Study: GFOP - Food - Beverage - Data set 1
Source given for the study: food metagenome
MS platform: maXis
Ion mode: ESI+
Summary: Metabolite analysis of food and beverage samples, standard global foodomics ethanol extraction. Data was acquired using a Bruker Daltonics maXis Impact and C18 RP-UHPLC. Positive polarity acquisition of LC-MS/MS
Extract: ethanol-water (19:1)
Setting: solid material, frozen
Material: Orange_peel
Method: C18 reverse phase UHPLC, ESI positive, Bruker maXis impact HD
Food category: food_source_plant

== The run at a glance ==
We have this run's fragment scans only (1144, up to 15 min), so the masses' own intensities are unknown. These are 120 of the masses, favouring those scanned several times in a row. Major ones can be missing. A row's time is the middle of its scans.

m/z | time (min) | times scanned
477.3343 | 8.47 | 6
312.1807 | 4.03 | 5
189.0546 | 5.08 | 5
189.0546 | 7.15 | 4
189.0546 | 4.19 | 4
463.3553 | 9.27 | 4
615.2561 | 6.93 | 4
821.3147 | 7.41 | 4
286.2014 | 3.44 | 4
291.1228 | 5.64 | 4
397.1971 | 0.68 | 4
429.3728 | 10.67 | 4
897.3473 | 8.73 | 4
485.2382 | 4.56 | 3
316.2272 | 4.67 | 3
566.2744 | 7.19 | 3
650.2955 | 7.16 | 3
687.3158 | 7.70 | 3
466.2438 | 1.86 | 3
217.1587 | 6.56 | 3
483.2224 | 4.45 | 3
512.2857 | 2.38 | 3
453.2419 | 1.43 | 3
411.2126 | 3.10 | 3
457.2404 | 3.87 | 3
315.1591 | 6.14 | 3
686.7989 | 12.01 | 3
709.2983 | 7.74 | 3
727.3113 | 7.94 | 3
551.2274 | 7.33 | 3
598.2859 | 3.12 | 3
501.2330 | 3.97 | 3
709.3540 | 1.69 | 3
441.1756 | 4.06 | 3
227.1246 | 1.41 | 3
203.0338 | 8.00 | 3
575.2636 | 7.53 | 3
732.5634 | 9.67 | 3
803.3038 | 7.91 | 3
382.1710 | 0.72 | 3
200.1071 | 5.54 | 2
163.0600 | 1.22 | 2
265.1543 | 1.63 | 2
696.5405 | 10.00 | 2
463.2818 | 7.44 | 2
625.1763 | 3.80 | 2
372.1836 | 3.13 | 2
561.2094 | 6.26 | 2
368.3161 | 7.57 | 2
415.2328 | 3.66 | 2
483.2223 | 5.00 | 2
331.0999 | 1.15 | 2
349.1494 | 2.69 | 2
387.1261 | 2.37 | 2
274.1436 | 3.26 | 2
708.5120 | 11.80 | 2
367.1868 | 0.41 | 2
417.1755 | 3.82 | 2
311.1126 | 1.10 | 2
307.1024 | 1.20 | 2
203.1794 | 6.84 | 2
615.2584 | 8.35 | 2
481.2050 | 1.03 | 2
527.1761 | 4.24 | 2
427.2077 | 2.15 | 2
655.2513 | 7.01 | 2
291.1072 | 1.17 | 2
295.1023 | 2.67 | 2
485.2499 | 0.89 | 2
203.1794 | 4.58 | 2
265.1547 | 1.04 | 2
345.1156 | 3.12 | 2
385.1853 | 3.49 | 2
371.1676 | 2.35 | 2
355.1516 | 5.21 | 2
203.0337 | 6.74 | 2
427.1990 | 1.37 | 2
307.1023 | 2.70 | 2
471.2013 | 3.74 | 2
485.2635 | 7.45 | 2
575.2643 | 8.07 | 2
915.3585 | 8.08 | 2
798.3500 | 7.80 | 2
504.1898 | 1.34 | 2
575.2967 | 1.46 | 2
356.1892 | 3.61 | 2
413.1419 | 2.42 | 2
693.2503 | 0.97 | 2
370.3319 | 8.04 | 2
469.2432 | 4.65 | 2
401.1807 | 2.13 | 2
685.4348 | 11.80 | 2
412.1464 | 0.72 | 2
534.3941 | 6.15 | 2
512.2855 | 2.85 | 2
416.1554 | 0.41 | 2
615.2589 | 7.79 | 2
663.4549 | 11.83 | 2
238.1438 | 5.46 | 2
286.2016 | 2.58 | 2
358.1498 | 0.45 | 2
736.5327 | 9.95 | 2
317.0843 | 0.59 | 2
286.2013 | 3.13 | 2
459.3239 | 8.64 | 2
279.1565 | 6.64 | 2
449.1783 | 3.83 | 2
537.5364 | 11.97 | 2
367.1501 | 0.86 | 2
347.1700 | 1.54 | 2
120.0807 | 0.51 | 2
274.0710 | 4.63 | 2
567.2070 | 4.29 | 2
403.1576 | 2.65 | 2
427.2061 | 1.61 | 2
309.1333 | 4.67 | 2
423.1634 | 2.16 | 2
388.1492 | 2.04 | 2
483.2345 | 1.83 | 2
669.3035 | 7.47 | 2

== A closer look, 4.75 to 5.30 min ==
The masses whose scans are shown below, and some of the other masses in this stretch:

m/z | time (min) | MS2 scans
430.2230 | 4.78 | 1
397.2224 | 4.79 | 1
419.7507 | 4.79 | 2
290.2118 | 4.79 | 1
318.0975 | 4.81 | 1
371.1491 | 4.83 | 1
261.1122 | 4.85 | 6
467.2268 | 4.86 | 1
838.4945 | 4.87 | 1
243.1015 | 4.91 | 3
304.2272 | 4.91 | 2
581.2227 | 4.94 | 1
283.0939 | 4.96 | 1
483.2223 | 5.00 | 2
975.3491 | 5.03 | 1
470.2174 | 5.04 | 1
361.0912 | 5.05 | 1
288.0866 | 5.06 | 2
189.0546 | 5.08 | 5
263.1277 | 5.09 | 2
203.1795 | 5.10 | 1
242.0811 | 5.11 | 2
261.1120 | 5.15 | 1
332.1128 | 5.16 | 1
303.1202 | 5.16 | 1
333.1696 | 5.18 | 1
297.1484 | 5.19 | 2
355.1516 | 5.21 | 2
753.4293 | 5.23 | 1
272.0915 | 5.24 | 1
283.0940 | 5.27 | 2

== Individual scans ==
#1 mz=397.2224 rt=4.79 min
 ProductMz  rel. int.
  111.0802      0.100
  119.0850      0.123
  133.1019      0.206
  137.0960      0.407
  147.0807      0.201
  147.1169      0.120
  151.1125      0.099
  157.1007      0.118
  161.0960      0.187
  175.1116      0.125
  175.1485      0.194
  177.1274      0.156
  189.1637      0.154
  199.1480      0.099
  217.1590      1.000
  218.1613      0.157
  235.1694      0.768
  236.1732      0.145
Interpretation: Likely formula C21H32O7 ([M+H]+, ion C21H33O7+). Estimated probability 0.94.
Annotated peaks:
  111.0802 C7H11O+
  119.0850 C9H11+
  133.1019 C10H13+
  137.0960 C9H13O+
  147.0807 C10H11O+
  147.1169 C11H15+
  151.1125 C10H15O+
  157.1007 C12H13+
  161.0960 C11H13O+
  175.1116 C12H15O+
  175.1485 C13H19+
  177.1274 C12H17O+
  189.1637 C14H21+
  199.1480 C15H19+
  217.1590 C15H21O+
  235.1694 C15H23O2+

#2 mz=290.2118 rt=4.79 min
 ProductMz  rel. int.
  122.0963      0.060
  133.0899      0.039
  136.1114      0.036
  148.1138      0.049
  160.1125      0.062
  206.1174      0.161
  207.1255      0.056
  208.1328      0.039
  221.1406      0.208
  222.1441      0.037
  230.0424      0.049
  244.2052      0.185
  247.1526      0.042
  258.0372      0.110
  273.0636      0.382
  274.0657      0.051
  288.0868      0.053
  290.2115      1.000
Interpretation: Ion formula probably C18H28NO2+.

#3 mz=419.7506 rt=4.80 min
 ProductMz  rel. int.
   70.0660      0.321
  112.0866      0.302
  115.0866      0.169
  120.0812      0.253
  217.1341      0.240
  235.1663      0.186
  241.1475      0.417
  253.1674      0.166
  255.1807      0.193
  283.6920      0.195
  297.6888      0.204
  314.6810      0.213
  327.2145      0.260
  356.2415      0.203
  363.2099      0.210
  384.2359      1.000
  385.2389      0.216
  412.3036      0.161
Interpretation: Fragments with one fitting formula: 120.0812 C8H10N+, 115.0866 C5H11N2O+, 112.0866 C5H10N3+. Formula: undetermined. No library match.

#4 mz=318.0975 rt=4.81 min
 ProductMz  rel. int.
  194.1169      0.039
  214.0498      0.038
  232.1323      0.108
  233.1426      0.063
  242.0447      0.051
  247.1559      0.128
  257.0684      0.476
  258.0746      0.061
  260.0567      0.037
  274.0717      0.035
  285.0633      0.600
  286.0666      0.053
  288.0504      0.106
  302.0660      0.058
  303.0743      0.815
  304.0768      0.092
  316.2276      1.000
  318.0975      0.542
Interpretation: Likely formula C16H15NO6 ([M+H]+, ion C16H16NO6+). Estimated probability 0.95. Likely class: Quinolines and derivatives.
Annotated peaks:
  242.0447 C13H8NO4+ (C3H8O2 lost)
  257.0684 C14H11NO4+•
  285.0633 C15H11NO5+•
  288.0504 C14H10NO6+ (C2H6 lost)
  302.0660 C15H12NO6+ (CH4 lost)
  303.0743 C15H13NO6+•
  318.0975 C16H16NO6+ (precursor)

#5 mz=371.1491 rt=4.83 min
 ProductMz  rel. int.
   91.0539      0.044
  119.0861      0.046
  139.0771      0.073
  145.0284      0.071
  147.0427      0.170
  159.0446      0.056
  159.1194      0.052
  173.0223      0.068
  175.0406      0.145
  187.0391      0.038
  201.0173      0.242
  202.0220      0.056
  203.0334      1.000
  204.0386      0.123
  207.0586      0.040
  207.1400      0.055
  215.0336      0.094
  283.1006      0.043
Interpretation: Ion formula C21H23O6+; adduct and structure open. Estimated probability 0.98.
Annotated peaks:
  91.0539 C7H7+
  119.0861 C9H11+
  145.0284 C9H5O2+
  159.0446 C10H7O2+
  203.0334 C11H7O4+
  215.0336 C12H7O4+

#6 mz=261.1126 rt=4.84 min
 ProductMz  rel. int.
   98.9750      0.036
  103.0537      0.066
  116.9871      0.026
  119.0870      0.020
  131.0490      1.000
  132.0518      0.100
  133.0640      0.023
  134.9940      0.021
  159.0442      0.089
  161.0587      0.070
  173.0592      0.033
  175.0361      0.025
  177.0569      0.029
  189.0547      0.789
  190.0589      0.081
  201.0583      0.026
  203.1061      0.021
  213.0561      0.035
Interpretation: Likely formula C15H16O4 ([M+H]+, ion C15H17O4+). Estimated probability 0.73. Likely class: Coumarins and derivatives.
Structure candidates, most likely first:
  Meranzin, COc1ccc2ccc(=O)oc2c1CC(O)C(C)(C)O as [M+H-H2O]+, p=0.13
  Isomeranzin, COc1ccc2ccc(=O)oc2c1CC(=O)C(C)C as [M+H]+, p=0.09
  Meranzin, COc1ccc2ccc(=O)oc2c1CC1OC1(C)C as [M+H]+, p=0.08
  other, p=0.70
Annotated peaks:
  103.0537 C8H7+
  131.0490 C9H7O+
  159.0442 C10H7O2+
  161.0587 C10H9O2+
  189.0547 C11H9O3+ (C4H8O lost)

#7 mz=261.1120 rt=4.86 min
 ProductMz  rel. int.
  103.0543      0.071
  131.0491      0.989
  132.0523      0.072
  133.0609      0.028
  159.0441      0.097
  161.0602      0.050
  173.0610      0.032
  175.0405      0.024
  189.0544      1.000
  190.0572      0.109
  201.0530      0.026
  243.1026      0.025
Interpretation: Likely formula C15H16O4 ([M+H]+, ion C15H17O4+). Estimated probability 0.74. Likely class: Coumarins and derivatives.
Structure candidates, most likely first:
  Meranzin, COc1ccc2ccc(=O)oc2c1CC(O)C(C)(C)O as [M+H-H2O]+, p=0.13
  Isomeranzin, COc1ccc2ccc(=O)oc2c1CC(=O)C(C)C as [M+H]+, p=0.09
  Meranzin, COc1ccc2ccc(=O)oc2c1CC1OC1(C)C as [M+H]+, p=0.08
  other, p=0.70
Annotated peaks:
  103.0543 C8H7+
  131.0491 C9H7O+
  159.0441 C10H7O2+
  161.0602 C10H9O2+
  189.0544 C11H9O3+ (C4H8O lost)

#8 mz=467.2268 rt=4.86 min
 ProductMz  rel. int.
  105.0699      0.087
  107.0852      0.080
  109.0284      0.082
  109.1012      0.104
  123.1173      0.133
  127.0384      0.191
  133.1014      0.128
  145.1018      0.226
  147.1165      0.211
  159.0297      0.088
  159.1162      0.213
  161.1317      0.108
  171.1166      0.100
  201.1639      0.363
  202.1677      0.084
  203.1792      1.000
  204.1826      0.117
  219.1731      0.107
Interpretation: Ion formula probably C24H35O9+. Estimated probability 0.79.
Annotated peaks:
  105.0699 C8H9+
  107.0852 C8H11+
  109.0284 C6H5O2+
  109.1012 C8H13+
  123.1173 C9H15+
  127.0384 C6H7O3+
  133.1014 C10H13+
  145.1018 C11H13+
  147.1165 C11H15+
  159.0297 C6H7O5+
  159.1162 C12H15+
  161.1317 C12H17+
  171.1166 C13H15+
  201.1639 C15H21+
  203.1792 C15H23+

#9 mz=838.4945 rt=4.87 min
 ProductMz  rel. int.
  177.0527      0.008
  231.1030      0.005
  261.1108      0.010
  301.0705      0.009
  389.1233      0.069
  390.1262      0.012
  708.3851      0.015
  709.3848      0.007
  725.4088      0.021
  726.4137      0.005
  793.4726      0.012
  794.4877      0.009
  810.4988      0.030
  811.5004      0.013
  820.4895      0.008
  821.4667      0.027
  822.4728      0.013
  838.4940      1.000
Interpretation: Losses from the precursor: NH3 to 821.4667, CO to 810.4988, CH3NO to 793.4726. Formula: undetermined. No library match.

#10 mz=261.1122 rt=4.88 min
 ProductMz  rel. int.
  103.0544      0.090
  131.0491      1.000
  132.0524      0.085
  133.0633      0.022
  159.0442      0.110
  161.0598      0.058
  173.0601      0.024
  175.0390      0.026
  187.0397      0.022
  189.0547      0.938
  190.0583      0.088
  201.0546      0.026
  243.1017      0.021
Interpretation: Likely formula C15H16O4 ([M+H]+, ion C15H17O4+). Estimated probability 0.74. Likely class: Coumarins and derivatives.
Structure candidates, most likely first:
  Meranzin, COc1ccc2ccc(=O)oc2c1CC(O)C(C)(C)O as [M+H-H2O]+, p=0.13
  Isomeranzin, COc1ccc2ccc(=O)oc2c1CC(=O)C(C)C as [M+H]+, p=0.09
  Meranzin, COc1ccc2ccc(=O)oc2c1CC1OC1(C)C as [M+H]+, p=0.08
  other, p=0.70
Annotated peaks:
  103.0544 C8H7+
  131.0491 C9H7O+
  159.0442 C10H7O2+
  161.0598 C10H9O2+
  189.0547 C11H9O3+ (C4H8O lost)

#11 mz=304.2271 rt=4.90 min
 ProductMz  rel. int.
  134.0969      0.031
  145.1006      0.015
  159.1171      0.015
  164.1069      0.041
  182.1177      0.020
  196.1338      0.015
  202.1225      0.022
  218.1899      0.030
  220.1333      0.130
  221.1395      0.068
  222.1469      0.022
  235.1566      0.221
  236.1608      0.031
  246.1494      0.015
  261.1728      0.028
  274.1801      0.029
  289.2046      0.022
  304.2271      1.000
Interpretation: Ion formula C19H30NO2+; adduct and structure open. Estimated probability 0.93.
Annotated peaks:
  134.0969 C9H12N+
  145.1006 C11H13+
  159.1171 C12H15+
  164.1069 C10H14NO+
  182.1177 C10H16NO2+
  196.1338 C11H18NO2+
  202.1225 C13H16NO+
  218.1899 C15H24N+ (C4H6O2 lost)
  220.1333 C13H18NO2+ (C6H12 lost)
  235.1566 C14H21NO2+•
  246.1494 C15H20NO2+ (C4H10 lost)
  261.1728 C16H23NO2+•
  274.1801 C17H24NO2+ (C2H6 lost)
  304.2271 C19H30NO2+ (precursor)

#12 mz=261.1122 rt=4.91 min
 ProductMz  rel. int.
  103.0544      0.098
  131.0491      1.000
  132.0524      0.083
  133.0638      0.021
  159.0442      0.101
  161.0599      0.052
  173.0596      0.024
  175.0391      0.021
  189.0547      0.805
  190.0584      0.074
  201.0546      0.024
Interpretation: Likely formula C15H16O4 ([M+H]+, ion C15H17O4+). Estimated probability 0.74.
Structure candidates, most likely first:
  Meranzin, COc1ccc2ccc(=O)oc2c1CC(O)C(C)(C)O as [M+H-H2O]+, p=0.13
  Isomeranzin, COc1ccc2ccc(=O)oc2c1CC(=O)C(C)C as [M+H]+, p=0.09
  Meranzin, COc1ccc2ccc(=O)oc2c1CC1OC1(C)C as [M+H]+, p=0.08
  other, p=0.70
Annotated peaks:
  103.0544 C8H7+
  131.0491 C9H7O+
  159.0442 C10H7O2+
  161.0599 C10H9O2+
  189.0547 C11H9O3+ (C4H8O lost)

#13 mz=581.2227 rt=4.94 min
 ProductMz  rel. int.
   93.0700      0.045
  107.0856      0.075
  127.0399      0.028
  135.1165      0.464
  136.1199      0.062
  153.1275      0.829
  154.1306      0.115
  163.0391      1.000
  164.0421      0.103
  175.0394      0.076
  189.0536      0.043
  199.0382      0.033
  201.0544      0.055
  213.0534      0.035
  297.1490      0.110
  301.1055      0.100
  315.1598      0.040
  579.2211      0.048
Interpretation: Likely formula C28H36O13 ([M+H]+, ion C28H37O13+). Estimated probability 0.95.
Annotated peaks:
  93.0700 C7H9+
  107.0856 C8H11+
  135.1165 C10H15+
  153.1275 C10H17O+
  163.0391 C9H7O3+
  175.0394 C10H7O3+
  189.0536 C11H9O3+
  201.0544 C12H9O3+
  297.1490 C19H21O3+
  315.1598 C19H23O4+

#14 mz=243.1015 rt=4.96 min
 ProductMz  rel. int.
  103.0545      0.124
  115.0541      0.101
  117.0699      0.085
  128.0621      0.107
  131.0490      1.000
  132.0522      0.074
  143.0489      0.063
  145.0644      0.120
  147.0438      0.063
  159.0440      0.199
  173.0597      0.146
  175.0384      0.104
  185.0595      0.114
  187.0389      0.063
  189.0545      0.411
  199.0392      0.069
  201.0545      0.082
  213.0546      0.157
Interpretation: Ion formula C15H15O3+; adduct and structure open. Estimated probability 1.00.
Annotated peaks:
  103.0545 C8H7+
  115.0541 C9H7+
  117.0699 C9H9+
  128.0621 C10H8+•
  131.0490 C9H7O+
  143.0489 C10H7O+
  145.0644 C10H9O+ (C5H6O2 lost)
  147.0438 C9H7O2+ (C6H8O lost)
  159.0440 C10H7O2+ (C5H8O lost)
  173.0597 C11H9O2+ (C4H6O lost)
  175.0384 C10H7O3+ (C5H8 lost)
  185.0595 C12H9O2+ (C3H6O lost)
  187.0389 C11H7O3+ (C4H8 lost)
  189.0545 C11H9O3+ (C4H6 lost)
  199.0392 C12H7O3+ (C3H8 lost)
  201.0545 C12H9O3+ (C3H6 lost)
  213.0546 C13H9O3+ (C2H6 lost)

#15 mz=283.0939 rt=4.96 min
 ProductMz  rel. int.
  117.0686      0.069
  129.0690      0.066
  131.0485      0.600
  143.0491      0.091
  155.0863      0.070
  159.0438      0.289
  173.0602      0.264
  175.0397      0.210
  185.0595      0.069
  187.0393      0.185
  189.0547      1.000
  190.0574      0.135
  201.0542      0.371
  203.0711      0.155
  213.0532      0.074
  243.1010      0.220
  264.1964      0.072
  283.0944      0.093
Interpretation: Likely formula C15H16O4 ([M+Na]+, ion C15H16NaO4+). Estimated probability 0.96.
Structure candidates for C15H16O4 [M+Na]+, most likely first:
  Meranzin, COc1ccc2ccc(=O)oc2c1CC1OC1(C)C, p=0.27
  Auraptenol, C=C(C)C(O)Cc1c(OC)ccc2ccc(=O)oc12, p=0.18
  Micromarin F, COc1ccc2ccc(=O)oc2c1CC=C(C)CO, p=0.07
  8-(1-hydroxy-3-methylbut-2-en-2-yl)-7-methoxychromen-2-one, COc1ccc2ccc(=O)oc2c1C(CO)=C(C)C, p=0.04
  other, p=0.44
Annotated peaks:
  129.0690 C10H9+
  131.0485 C9H7O+
  143.0491 C10H7O+
  155.0863 C12H11+
  159.0438 C10H7O2+
  173.0602 C11H9O2+
  175.0397 C10H7O3+
  185.0595 C12H9O2+ (C3H7NaO2 lost)
  187.0393 C11H7O3+ (C4H9NaO lost)
  189.0547 C11H9O3+ (C4H7NaO lost)
  201.0542 C12H9O3+ (C3H7NaO lost)
  203.0711 C12H11O3+ (C3H5NaO lost)
  243.1010 C15H15O3+ (HNaO lost)
  283.0944 C15H16NaO4+ (precursor)

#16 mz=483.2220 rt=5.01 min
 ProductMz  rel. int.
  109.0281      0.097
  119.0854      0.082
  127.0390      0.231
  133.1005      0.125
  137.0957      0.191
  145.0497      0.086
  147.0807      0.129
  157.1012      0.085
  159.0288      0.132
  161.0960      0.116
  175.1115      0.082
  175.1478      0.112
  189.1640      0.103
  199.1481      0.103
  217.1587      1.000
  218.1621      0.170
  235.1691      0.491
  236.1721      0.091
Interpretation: Likely formula C24H34O10 ([M+H]+, ion C24H35O10+). Estimated probability 0.96. Likely class: Prenol lipids.
Annotated peaks:
  109.0281 C6H5O2+
  119.0854 C9H11+
  127.0390 C6H7O3+
  133.1005 C10H13+
  137.0957 C9H13O+
  145.0497 C6H9O4+
  147.0807 C10H11O+
  157.1012 C12H13+
  159.0288 C6H7O5+
  161.0960 C11H13O+
  175.1115 C12H15O+
  175.1478 C13H19+
  189.1640 C14H21+
  199.1481 C15H19+
  217.1587 C15H21O+
  235.1691 C15H23O2+

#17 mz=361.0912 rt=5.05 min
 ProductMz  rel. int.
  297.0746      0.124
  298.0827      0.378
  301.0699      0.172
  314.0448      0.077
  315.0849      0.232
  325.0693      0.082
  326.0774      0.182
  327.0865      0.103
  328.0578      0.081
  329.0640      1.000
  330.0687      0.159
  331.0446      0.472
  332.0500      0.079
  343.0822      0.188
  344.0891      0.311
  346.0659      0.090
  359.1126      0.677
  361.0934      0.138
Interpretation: Likely formula C18H16O8 ([M+H]+, ion C18H17O8+).

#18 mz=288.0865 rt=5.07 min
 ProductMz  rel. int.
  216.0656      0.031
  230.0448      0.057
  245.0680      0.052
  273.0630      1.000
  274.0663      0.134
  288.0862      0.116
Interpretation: Likely formula C15H13NO5 ([M+H]+, ion C15H14NO5+). Estimated probability 1.00.
Annotated peaks:
  230.0448 C12H8NO4+ (C3H6O lost)
  273.0630 C14H11NO5+•
  288.0862 C15H14NO5+ (precursor)

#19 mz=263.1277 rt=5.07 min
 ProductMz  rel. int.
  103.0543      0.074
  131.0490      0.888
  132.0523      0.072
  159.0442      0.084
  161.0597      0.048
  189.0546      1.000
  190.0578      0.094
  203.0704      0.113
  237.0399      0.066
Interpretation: Likely formula C15H18O4 ([M+H]+, ion C15H19O4+). Estimated probability 1.00.
Structure candidates for C15H18O4 [M+H]+, most likely first:
  Osthol, COc1ccc2ccc(=O)oc2c1CCC(C)(C)O, p=0.10
  COc1ccc2ccc(=O)oc2c1CC(O)C(C)C (in silico), p=0.07
  other, p=0.83
Annotated peaks:
  103.0543 C8H7+
  131.0490 C9H7O+
  159.0442 C10H7O2+
  161.0597 C10H9O2+
  189.0546 C11H9O3+ (C4H10O lost)
  203.0704 C12H11O3+ (C3H8O lost)

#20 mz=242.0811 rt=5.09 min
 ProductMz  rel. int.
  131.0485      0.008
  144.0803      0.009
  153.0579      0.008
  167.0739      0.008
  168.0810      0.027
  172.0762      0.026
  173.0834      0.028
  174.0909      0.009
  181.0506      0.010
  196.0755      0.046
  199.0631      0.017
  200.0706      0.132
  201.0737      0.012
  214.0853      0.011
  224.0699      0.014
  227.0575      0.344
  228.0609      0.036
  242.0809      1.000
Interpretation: Likely formula C14H11NO3 ([M+H]+, ion C14H12NO3+). Estimated probability 1.00.
Structure candidates for C14H11NO3 [M+H]+, most likely first:
  1,3-dihydroxy-N-methylacridone, Cn1c2ccccc2c(=O)c2c(O)cc(O)cc21, p=0.49
  3,8-dihydroxy-5-methylphenanthridin-6-one, Cn1c(=O)c2cc(O)ccc2c2ccc(O)cc21, p=0.06
  1,3-dihydroxy-8-methyl-10H-acridin-9-one, Cc1cccc2[nH]c3cc(O)cc(O)c3c(=O)c12, p=0.05
  other, p=0.40
Annotated peaks:
  168.0810 C12H10N+ (C2H2O3 lost)
  172.0762 C11H10NO+ (C3H2O2 lost)
  196.0755 C13H10NO+ (CH2O2 lost)
  200.0706 C12H10NO2+ (C2H2O lost)
  224.0699 C14H10NO2+ (H2O lost)
  227.0575 C13H9NO3+•
  242.0809 C14H12NO3+ (precursor)

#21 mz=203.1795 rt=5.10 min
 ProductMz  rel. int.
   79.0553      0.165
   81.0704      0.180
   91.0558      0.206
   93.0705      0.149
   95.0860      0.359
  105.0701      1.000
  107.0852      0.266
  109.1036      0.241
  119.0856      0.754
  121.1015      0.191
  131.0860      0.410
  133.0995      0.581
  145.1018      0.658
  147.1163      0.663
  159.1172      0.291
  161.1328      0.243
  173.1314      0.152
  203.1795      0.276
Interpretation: Ion formula C15H23+; adduct and structure open. Estimated probability 1.00.
Annotated peaks:
  81.0704 C6H9+
  93.0705 C7H9+
  95.0860 C7H11+
  105.0701 C8H9+ (C7H14 lost)
  107.0852 C8H11+ (C7H12 lost)
  119.0856 C9H11+ (C6H12 lost)
  121.1015 C9H13+ (C6H10 lost)
  131.0860 C10H11+ (C5H12 lost)
  145.1018 C11H13+ (C4H10 lost)
  147.1163 C11H15+ (C4H8 lost)
  159.1172 C12H15+ (C3H8 lost)
  161.1328 C12H17+ (C3H6 lost)
  203.1795 C15H23+ (precursor)

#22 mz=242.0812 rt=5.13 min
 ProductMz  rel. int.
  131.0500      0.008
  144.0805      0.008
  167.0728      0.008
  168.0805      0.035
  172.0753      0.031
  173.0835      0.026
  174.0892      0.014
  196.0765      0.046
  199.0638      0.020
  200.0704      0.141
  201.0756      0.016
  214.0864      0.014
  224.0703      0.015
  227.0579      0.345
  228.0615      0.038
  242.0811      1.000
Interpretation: Likely formula C14H11NO3 ([M+H]+, ion C14H12NO3+). Estimated probability 1.00.
Structure candidates for C14H11NO3 [M+H]+, most likely first:
  1,3-dihydroxy-N-methylacridone, Cn1c2ccccc2c(=O)c2c(O)cc(O)cc21, p=0.49
  3,8-dihydroxy-5-methylphenanthridin-6-one, Cn1c(=O)c2cc(O)ccc2c2ccc(O)cc21, p=0.06
  1,3-dihydroxy-8-methyl-10H-acridin-9-one, Cc1cccc2[nH]c3cc(O)cc(O)c3c(=O)c12, p=0.05
  other, p=0.40
Annotated peaks:
  168.0805 C12H10N+ (C2H2O3 lost)
  172.0753 C11H10NO+ (C3H2O2 lost)
  196.0765 C13H10NO+ (CH2O2 lost)
  200.0704 C12H10NO2+ (C2H2O lost)
  214.0864 C13H12NO2+ (CO lost)
  224.0703 C14H10NO2+ (H2O lost)
  227.0579 C13H9NO3+•
  242.0811 C14H12NO3+ (precursor)

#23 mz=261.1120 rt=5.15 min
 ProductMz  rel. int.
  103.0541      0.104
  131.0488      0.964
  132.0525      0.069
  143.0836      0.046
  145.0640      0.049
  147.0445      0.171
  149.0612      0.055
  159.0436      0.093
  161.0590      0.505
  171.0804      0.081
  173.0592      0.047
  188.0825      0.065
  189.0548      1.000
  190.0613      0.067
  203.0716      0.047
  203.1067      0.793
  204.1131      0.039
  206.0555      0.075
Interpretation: Ion formula C15H17O4+; adduct and structure open. Estimated probability 1.00.
Annotated peaks:
  103.0541 C8H7+
  131.0488 C9H7O+
  145.0640 C10H9O+
  147.0445 C9H7O2+
  159.0436 C10H7O2+
  161.0590 C10H9O2+
  171.0804 C12H11O+ (C3H6O3 lost)
  173.0592 C11H9O2+ (C4H8O2 lost)
  189.0548 C11H9O3+ (C4H8O lost)
  203.1067 C13H15O2+ (C2H2O2 lost)

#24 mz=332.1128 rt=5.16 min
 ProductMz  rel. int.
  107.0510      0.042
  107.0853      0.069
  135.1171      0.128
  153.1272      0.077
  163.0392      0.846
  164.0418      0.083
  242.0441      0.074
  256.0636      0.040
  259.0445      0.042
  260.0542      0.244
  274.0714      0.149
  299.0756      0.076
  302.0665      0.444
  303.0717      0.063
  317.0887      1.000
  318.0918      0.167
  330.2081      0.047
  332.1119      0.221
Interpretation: Ion formula C17H18NO6+; adduct and structure open. Estimated probability 0.98.
Annotated peaks:
  107.0853 C8H11+
  163.0392 C9H7O3+
  242.0441 C13H8NO4+ (C4H10O2 lost)
  274.0714 C14H12NO5+ (C3H6O lost)
  302.0665 C15H12NO6+ (C2H6 lost)
  317.0887 C16H15NO6+•
  332.1119 C17H18NO6+ (precursor)

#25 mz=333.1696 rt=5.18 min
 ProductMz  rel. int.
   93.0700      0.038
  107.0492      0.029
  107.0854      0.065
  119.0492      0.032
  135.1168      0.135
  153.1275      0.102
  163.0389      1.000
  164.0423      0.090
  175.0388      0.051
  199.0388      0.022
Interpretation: Tentatively Marmin, CC(=CCOc1ccc2ccc(=O)oc2c1)CCC(O)C(C)(C)O (C19H24O5, [M+H]+). Estimated probability 0.62.
Structure candidates for C19H24O5 [M+H]+, most likely first:
  Marmin, CC(=CCOc1ccc2ccc(=O)oc2c1)CCC(O)C(C)(C)O, p=0.62
  other, p=0.38
Annotated peaks:
  107.0854 C8H11+
  135.1168 C10H15+
  153.1275 C10H17O+
  163.0389 C9H7O3+
  175.0388 C10H7O3+

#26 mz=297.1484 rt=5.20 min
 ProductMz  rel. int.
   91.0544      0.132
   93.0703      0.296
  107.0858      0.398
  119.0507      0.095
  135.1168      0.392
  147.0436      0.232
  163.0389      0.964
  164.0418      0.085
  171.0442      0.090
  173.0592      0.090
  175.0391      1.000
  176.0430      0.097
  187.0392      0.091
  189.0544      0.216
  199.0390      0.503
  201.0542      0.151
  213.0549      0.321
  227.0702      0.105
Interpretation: Ion formula C19H21O3+; adduct and structure open. Estimated probability 1.00. Likely class: Prenol lipids.
Annotated peaks:
  91.0544 C7H7+
  93.0703 C7H9+
  107.0858 C8H11+
  135.1168 C10H15+
  147.0436 C9H7O2+
  163.0389 C9H7O3+
  171.0442 C11H7O2+
  173.0592 C11H9O2+
  175.0391 C10H7O3+
  187.0392 C11H7O3+
  189.0544 C11H9O3+
  199.0390 C12H7O3+ (C7H14 lost)
  201.0542 C12H9O3+ (C7H12 lost)
  213.0549 C13H9O3+ (C6H12 lost)
  227.0702 C14H11O3+ (C5H10 lost)

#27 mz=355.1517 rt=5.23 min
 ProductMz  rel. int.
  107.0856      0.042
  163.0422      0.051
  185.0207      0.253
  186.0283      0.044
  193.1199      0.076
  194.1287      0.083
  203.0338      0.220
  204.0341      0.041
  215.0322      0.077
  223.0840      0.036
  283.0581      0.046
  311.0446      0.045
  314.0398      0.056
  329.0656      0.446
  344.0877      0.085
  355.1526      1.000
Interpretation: Appears at about the same time as scan 25, and together they fit one molecule, C19H24O5, as [M+H]+ there and [M+Na]+ here. That would make the ion C19H24NaO5+.

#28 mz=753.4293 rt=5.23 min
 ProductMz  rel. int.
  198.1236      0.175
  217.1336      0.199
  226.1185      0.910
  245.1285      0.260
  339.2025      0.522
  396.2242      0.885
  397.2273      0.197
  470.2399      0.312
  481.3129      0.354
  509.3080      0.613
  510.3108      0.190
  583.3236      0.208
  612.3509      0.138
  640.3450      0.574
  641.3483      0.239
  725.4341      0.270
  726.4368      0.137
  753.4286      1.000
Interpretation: Likely formula C38H56N8O8 ([M+H]+, ion C38H57N8O8+). Estimated probability 0.97. Likely class: Carboxylic acids and derivatives.
Annotated peaks:
  198.1236 C9H16N3O2+
  217.1336 C13H17N2O+
  226.1185 C10H16N3O3+
  245.1285 C14H17N2O2+
  339.2025 C16H27N4O4+
  396.2242 C18H30N5O5+
  470.2399 C24H32N5O5+
  481.3129 C23H41N6O5+
  509.3080 C24H41N6O6+
  583.3236 C30H43N6O6+
  640.3450 C32H46N7O7+
  725.4341 C37H57N8O7+ (CO lost)
  753.4286 C38H57N8O8+ (precursor)

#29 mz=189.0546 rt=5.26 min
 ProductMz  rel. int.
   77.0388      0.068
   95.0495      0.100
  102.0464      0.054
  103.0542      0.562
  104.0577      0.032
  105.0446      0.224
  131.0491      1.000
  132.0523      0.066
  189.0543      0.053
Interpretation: Ion formula C11H9O3+; adduct and structure open. May be an in-source fragment. Estimated probability 0.99.
Annotated peaks:
  77.0388 C6H5+
  103.0542 C8H7+ (C3H2O3 lost)
  131.0491 C9H7O+ (C2H2O2 lost)
  189.0543 C11H9O3+ (precursor)

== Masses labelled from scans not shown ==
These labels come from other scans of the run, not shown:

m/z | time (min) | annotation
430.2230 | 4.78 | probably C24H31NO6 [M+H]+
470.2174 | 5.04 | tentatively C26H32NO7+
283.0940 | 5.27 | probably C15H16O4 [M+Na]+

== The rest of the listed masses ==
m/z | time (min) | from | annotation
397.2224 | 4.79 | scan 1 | probably C21H32O7 [M+H]+
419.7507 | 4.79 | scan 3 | not assigned
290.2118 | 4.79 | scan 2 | tentatively C18H28NO2+
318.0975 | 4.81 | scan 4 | probably C16H15NO6 [M+H]+
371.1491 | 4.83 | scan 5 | C21H23O6+
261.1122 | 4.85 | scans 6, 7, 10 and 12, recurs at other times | probably C15H16O4 [M+H]+ (perhaps background, or a peak's tail)
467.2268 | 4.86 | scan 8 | tentatively C24H35O9+
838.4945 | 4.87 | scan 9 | not assigned
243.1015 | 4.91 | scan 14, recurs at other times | C15H15O3+ (perhaps background, or a peak's tail)
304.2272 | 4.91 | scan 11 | C19H30NO2+
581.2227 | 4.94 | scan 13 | probably C28H36O13 [M+H]+
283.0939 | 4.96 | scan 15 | probably C15H16O4 [M+Na]+
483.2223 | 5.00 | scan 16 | probably C24H34O10 [M+H]+
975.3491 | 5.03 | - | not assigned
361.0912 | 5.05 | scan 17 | probably C18H16O8 [M+H]+
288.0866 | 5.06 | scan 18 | probably C15H13NO5 [M+H]+
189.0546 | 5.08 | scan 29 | C11H9O3+
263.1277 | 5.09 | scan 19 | probably C15H18O4 [M+H]+
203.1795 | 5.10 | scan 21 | C15H23+
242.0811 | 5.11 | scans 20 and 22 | probably C14H11NO3 [M+H]+
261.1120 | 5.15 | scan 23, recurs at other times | C15H17O4+ (perhaps background, or a peak's tail)
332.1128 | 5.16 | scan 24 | C17H18NO6+
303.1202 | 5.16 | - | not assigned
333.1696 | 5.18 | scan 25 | tentatively Marmin, C19H24O5 [M+H]+
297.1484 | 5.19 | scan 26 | C19H21O3+
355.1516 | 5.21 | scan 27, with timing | probably [M+Na]+ of the molecule that gives 333.1696 (tentatively Marmin)
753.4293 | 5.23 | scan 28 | probably C38H56N8O8 [M+H]+
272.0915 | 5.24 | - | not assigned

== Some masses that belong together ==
- At 5.18 min, 2 masses probably come from one molecule, tentatively Marmin (C19H24O5): 333.1696 [M+H]+ and 355.1516 [M+Na]+.